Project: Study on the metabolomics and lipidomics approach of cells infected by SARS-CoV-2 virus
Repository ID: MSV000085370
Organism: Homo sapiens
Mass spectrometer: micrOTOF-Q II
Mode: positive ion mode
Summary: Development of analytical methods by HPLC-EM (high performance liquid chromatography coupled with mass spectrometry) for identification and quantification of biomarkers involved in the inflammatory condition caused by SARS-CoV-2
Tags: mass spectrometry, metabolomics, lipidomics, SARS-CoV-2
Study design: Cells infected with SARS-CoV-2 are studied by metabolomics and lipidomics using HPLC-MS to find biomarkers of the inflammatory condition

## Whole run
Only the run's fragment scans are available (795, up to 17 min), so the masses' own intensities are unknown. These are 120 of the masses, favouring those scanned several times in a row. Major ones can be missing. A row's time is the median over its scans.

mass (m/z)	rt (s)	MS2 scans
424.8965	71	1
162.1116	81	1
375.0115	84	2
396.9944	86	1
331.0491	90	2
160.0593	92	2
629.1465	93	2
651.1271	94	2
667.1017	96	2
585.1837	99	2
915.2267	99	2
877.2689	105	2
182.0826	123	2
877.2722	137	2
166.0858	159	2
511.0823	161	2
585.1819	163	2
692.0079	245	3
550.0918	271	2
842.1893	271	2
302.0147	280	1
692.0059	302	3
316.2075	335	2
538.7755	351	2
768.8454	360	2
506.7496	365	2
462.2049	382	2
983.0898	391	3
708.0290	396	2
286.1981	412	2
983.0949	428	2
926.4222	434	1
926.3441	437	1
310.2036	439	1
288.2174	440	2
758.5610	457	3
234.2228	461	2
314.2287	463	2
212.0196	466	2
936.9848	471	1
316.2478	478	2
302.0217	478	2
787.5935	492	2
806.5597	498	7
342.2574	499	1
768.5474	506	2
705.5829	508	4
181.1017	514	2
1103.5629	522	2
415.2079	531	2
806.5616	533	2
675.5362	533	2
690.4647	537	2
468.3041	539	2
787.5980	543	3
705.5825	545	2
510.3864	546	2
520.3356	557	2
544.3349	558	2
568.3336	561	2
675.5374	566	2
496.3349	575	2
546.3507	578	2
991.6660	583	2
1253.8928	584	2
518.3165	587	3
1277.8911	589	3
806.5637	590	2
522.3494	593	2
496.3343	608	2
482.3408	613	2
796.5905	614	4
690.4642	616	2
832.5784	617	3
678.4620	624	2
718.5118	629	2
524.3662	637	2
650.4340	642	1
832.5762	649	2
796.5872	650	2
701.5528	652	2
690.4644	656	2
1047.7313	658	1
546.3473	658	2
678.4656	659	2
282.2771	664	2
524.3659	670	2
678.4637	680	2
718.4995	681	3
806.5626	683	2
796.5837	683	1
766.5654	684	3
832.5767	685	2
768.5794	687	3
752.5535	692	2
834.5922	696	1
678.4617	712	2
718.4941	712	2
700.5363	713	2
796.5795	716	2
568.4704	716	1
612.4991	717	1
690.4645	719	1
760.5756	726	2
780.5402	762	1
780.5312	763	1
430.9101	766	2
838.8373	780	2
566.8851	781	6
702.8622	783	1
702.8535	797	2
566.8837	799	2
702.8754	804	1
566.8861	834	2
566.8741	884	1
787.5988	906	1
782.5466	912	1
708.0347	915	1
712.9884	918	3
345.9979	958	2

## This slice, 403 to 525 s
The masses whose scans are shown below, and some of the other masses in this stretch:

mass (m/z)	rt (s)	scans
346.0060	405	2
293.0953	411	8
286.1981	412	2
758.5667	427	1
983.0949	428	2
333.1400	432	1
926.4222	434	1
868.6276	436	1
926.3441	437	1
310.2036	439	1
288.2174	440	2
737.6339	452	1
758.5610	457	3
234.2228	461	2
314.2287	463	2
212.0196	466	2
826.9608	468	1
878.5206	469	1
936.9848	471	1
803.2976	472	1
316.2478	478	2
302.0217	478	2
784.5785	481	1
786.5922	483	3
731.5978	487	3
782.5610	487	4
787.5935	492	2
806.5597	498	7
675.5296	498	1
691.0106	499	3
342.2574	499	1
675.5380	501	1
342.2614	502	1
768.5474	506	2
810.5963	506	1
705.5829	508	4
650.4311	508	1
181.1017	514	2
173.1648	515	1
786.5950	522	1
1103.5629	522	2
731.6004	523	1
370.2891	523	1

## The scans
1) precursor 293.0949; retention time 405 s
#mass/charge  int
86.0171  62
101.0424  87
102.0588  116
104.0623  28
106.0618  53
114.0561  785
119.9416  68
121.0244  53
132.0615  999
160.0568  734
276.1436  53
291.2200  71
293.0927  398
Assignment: Composition C10H17N2O8+; not identified further. This scan alone may not settle the call.

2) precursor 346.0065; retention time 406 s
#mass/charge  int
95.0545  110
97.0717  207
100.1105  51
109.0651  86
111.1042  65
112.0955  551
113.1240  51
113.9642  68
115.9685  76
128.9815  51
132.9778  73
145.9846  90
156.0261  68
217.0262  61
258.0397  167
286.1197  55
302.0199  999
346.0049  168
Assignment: Fragments with one fitting formula: 109.0651 C7H9O+, 100.1105 C6H14N+. No formula scored well. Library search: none.

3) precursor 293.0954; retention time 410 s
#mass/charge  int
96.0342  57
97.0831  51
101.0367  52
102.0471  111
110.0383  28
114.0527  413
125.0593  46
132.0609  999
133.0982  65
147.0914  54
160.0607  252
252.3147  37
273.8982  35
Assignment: Ion formula probably C10H17N2O8+. This scan alone may not settle the call.

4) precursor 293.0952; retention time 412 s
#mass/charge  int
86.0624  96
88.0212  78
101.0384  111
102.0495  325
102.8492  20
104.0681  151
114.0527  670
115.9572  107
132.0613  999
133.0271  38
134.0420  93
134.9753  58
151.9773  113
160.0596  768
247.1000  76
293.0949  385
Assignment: Ion formula probably C10H17N2O8+. This scan alone may not settle the call.

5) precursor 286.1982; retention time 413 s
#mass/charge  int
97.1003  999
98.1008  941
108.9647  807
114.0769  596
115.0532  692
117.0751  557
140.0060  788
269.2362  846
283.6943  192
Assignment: No formula scored well. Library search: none.

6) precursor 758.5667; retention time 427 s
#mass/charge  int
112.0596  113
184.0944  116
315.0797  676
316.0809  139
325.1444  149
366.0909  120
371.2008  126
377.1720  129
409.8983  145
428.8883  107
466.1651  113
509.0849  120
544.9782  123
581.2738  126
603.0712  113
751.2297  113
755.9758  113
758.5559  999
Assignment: Ion formula probably C42H81NO8P+. This scan alone may not settle the call.

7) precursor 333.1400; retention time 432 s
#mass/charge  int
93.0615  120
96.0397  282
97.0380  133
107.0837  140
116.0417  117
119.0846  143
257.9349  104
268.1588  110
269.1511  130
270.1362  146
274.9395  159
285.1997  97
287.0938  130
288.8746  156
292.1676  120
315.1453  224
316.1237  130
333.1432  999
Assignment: Fragments with one fitting formula: 119.0846 C9H11+. No formula scored well. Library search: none.

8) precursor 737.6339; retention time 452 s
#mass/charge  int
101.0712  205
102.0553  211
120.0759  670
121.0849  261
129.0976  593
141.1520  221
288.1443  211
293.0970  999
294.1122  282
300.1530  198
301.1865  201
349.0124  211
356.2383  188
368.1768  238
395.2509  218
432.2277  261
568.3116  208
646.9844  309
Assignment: Fragments with one fitting formula: 121.0849 C5H13O3+, 102.0553 C4H8NO2+, 101.0712 C4H9N2O+. No formula scored well. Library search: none.

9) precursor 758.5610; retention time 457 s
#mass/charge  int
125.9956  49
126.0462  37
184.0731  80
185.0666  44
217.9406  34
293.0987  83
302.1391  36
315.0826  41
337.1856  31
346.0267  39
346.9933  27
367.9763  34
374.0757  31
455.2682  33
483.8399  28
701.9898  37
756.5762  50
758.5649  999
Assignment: Lipid: PC 34:2 (C42H80NO8P, [M+H]+). Sum composition; the individual chains are not resolved.
Peak formulas, by exact mass:
  m/z 758.5649 C42H81NO8P+ (precursor)
  m/z 185.0666 C8H11NO4+•
  m/z 184.0731 C5H15NO4P+

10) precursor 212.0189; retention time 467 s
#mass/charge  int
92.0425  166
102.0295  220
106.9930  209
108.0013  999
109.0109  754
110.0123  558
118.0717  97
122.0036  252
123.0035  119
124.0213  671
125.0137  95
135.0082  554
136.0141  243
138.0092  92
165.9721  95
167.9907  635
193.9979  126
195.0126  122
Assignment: Ion C9H10NOS2+, likely [M+H]+ of C9H9NOS2; structure open. Much of the strong signal is not assigned to this ion.

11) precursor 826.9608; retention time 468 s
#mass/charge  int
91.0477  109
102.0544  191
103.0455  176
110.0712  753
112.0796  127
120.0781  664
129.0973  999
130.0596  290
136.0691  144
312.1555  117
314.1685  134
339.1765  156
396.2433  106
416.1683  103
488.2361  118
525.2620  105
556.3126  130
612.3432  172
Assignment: Fragments with one fitting formula: 102.0544 C4H8NO2+. No formula scored well. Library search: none.

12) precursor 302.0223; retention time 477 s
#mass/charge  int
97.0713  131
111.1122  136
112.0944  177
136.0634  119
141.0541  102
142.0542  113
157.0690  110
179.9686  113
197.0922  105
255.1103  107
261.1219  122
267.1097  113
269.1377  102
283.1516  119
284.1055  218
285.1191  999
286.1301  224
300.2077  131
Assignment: No formula scored well. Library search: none.

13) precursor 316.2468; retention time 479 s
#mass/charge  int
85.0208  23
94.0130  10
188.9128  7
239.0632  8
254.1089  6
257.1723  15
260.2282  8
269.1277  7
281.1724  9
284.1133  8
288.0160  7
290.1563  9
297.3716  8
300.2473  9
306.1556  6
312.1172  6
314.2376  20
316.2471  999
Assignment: Ion formula probably C17H34NO4+. This scan alone may not settle the call.

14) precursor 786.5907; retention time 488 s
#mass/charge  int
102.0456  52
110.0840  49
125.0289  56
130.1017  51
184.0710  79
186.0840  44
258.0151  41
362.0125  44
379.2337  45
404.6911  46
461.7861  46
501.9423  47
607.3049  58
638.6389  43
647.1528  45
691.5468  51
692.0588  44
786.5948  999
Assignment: Level 3: PC 36:2 | C44H84NO8P | [M+H]+.
Peak formulas, by exact mass:
  m/z 786.5948 C44H85NO8P+ (precursor)
  m/z 638.6389 C41H84NO3+
  m/z 379.2337 C21H33NO5+•
  m/z 258.0151 C9H9NO6P+

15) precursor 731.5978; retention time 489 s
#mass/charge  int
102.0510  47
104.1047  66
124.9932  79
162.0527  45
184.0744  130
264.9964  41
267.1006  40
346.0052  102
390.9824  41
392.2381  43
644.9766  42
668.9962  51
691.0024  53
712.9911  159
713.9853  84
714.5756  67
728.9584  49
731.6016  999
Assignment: Ion formula probably C41H84N2O6P+.

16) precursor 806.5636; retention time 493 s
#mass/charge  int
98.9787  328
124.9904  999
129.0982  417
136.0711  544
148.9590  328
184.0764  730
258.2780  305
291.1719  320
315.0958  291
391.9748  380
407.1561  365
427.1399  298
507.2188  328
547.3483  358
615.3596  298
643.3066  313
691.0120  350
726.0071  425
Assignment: Ion formula probably C46H81NO8P+.

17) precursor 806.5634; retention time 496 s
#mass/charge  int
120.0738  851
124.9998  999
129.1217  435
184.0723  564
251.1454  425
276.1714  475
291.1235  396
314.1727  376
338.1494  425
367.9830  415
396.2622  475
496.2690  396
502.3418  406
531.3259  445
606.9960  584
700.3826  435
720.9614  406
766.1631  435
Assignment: PC 38:6, C46H80NO8P, [M+H]+; phosphatidylcholine by its class-specific fragments.
Peak formulas, by exact mass:
  m/z 502.3418 C30H49NO3P+
  m/z 396.2622 C22H39NO3P+
  m/z 338.1494 C17H25NO4P+
  m/z 291.1235 C19H17NO2+•
  m/z 184.0723 C5H15NO4P+
  m/z 124.9998 C2H6O4P+

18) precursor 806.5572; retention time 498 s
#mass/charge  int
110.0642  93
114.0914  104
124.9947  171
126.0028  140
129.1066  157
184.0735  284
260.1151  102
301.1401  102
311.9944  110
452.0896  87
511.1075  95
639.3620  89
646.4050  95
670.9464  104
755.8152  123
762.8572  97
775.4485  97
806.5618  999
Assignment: Ion formula probably C46H81NO8P+. This scan alone may not settle the call.

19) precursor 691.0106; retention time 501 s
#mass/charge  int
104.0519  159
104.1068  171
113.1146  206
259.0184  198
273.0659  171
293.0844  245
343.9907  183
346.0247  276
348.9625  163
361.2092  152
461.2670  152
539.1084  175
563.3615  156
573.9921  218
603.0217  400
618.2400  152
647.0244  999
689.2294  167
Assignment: Mass differences fit CO2 to 647.0244. Fragments with one fitting formula: 104.1068 C5H14NO+. Often a marker: 104.1068 (choline); isomers are possible. No formula scored well. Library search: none.

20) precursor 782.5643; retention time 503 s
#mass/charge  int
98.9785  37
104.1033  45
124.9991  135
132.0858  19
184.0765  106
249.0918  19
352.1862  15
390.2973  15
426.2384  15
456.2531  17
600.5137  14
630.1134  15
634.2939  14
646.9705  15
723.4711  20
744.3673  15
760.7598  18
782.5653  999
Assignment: Likely the lipid PC 36:4 (C44H80NO8P, [M+H]+).

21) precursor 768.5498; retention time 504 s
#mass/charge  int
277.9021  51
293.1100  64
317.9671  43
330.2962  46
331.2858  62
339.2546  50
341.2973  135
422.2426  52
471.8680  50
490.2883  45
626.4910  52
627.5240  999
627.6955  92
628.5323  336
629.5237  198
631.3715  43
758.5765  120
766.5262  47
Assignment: Composition C43H79NO8P+; not identified further. (p = 0.96). Likely class: Glycerophospholipids.
Peak formulas, by exact mass:
  m/z 629.5237 C37H74O5P+
  m/z 626.4910 C36H69NO5P+
  m/z 490.2883 C24H45NO7P+
  m/z 330.2962 C19H40NO3+

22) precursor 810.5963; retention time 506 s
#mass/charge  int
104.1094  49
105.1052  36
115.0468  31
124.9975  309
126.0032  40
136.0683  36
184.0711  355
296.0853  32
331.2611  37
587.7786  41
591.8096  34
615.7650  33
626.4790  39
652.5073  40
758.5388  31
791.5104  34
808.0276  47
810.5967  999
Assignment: PC 38:4, C46H84NO8P, [M+H]+; phosphatidylcholine by its class-specific fragments. Only the total of carbons and double bonds is known.
Peak formulas, by exact mass:
  m/z 810.5967 C46H85NO8P+ (precursor)
  m/z 758.5388 C45H77NO6P+
  m/z 331.2611 C22H35O2+
  m/z 184.0711 C5H15NO4P+

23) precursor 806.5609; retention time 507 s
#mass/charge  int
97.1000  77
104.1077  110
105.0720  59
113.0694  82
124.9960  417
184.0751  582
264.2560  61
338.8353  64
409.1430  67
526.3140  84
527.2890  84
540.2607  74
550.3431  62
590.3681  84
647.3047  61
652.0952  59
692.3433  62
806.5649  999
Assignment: Ion C46H81NO8P+, likely [M+H]+ of C46H80NO8P; structure open.

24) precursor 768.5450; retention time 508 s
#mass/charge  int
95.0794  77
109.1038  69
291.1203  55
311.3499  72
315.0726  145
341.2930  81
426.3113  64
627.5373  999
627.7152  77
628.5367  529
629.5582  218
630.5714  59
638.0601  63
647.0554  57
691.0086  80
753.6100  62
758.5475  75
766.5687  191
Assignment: Ion formula probably C43H79NO8P+.

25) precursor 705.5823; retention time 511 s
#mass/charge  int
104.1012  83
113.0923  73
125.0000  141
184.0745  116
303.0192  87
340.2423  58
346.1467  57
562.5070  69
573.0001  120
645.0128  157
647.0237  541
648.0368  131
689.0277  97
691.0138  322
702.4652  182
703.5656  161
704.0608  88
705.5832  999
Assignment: Ion formula probably C39H82N2O6P+. This scan alone may not settle the call. Much of the strong signal is not assigned to this ion.

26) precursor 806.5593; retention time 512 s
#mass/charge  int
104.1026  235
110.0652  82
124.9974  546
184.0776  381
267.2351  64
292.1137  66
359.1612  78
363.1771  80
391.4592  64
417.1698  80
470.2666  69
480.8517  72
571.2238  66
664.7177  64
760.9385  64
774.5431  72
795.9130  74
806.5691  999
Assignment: Ion formula probably C46H81NO8P+. Much of the strong signal is not assigned to this ion.

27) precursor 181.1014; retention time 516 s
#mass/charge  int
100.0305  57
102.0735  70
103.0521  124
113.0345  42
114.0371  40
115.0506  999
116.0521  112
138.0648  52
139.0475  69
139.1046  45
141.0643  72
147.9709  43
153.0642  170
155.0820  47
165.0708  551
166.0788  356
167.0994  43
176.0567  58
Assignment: No formula scored well. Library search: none.

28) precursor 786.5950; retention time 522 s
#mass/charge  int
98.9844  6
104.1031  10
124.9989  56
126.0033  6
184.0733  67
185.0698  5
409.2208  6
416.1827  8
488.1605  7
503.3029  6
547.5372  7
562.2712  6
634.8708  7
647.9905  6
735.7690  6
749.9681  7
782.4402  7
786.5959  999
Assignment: Lipid: PC 36:2 (C44H84NO8P, [M+H]+).
Peak formulas, by exact mass:
  m/z 786.5959 C44H85NO8P+ (precursor)
  m/z 184.0733 C5H15NO4P+
  m/z 124.9989 C2H6O4P+
  m/z 98.9844 H4O4P+

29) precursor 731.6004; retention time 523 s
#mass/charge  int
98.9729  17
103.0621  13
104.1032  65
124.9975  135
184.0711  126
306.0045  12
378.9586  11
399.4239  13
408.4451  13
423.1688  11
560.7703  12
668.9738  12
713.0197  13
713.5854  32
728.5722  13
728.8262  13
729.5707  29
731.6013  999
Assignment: Level 3: SM 36:1;O2 | C41H83N2O6P | [M+H]+. Sum composition; the individual chains are not resolved.
Peak formulas, by exact mass:
  m/z 731.6013 C41H84N2O6P+ (precursor)
  m/z 184.0711 C5H15NO4P+
  m/z 124.9975 C4HN2O3+

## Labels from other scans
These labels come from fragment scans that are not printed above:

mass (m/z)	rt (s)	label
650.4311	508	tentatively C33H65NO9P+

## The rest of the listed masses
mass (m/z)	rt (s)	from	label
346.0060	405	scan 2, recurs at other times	unlabelled (perhaps background, or a peak's tail)
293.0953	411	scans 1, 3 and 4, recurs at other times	probably C10H17N2O8+ (perhaps background, or a peak's tail)
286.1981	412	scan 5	unlabelled
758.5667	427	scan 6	tentatively C42H81NO8P+
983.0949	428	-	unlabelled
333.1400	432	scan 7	unlabelled
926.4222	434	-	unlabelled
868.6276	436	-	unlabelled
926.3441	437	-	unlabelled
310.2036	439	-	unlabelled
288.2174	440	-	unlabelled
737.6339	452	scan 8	unlabelled
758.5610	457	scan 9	PC 34:2, C42H80NO8P [M+H]+
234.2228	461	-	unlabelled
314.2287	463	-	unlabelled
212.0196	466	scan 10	probably C9H9NOS2 [M+H]+ (the spectrum may be mixed)
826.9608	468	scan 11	unlabelled
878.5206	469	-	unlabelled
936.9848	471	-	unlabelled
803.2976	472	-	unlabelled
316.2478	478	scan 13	tentatively C17H34NO4+
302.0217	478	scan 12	unlabelled
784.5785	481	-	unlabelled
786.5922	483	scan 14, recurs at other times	PC 36:2, C44H84NO8P [M+H]+ (perhaps background, or a peak's tail)
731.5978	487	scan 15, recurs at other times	tentatively C41H84N2O6P+ (perhaps background, or a peak's tail)
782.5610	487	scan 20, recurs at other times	likely PC 36:4, C44H80NO8P [M+H]+ (perhaps background, or a peak's tail)
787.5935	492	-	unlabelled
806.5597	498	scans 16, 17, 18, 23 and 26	PC 38:6, C46H80NO8P [M+H]+
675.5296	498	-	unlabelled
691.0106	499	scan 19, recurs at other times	unlabelled (perhaps background, or a peak's tail)
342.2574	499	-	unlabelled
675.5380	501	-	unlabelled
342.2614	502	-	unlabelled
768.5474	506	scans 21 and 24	C43H79NO8P+
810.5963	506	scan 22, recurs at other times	PC 38:4, C46H84NO8P [M+H]+ (perhaps background, or a peak's tail)
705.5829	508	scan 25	tentatively C39H82N2O6P+ (the spectrum may be mixed)
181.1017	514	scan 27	unlabelled
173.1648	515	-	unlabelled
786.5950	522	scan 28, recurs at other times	PC 36:2, C44H84NO8P [M+H]+ (perhaps background, or a peak's tail)
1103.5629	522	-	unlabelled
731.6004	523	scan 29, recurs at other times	SM 36:1;O2, C41H83N2O6P [M+H]+ (perhaps background, or a peak's tail)
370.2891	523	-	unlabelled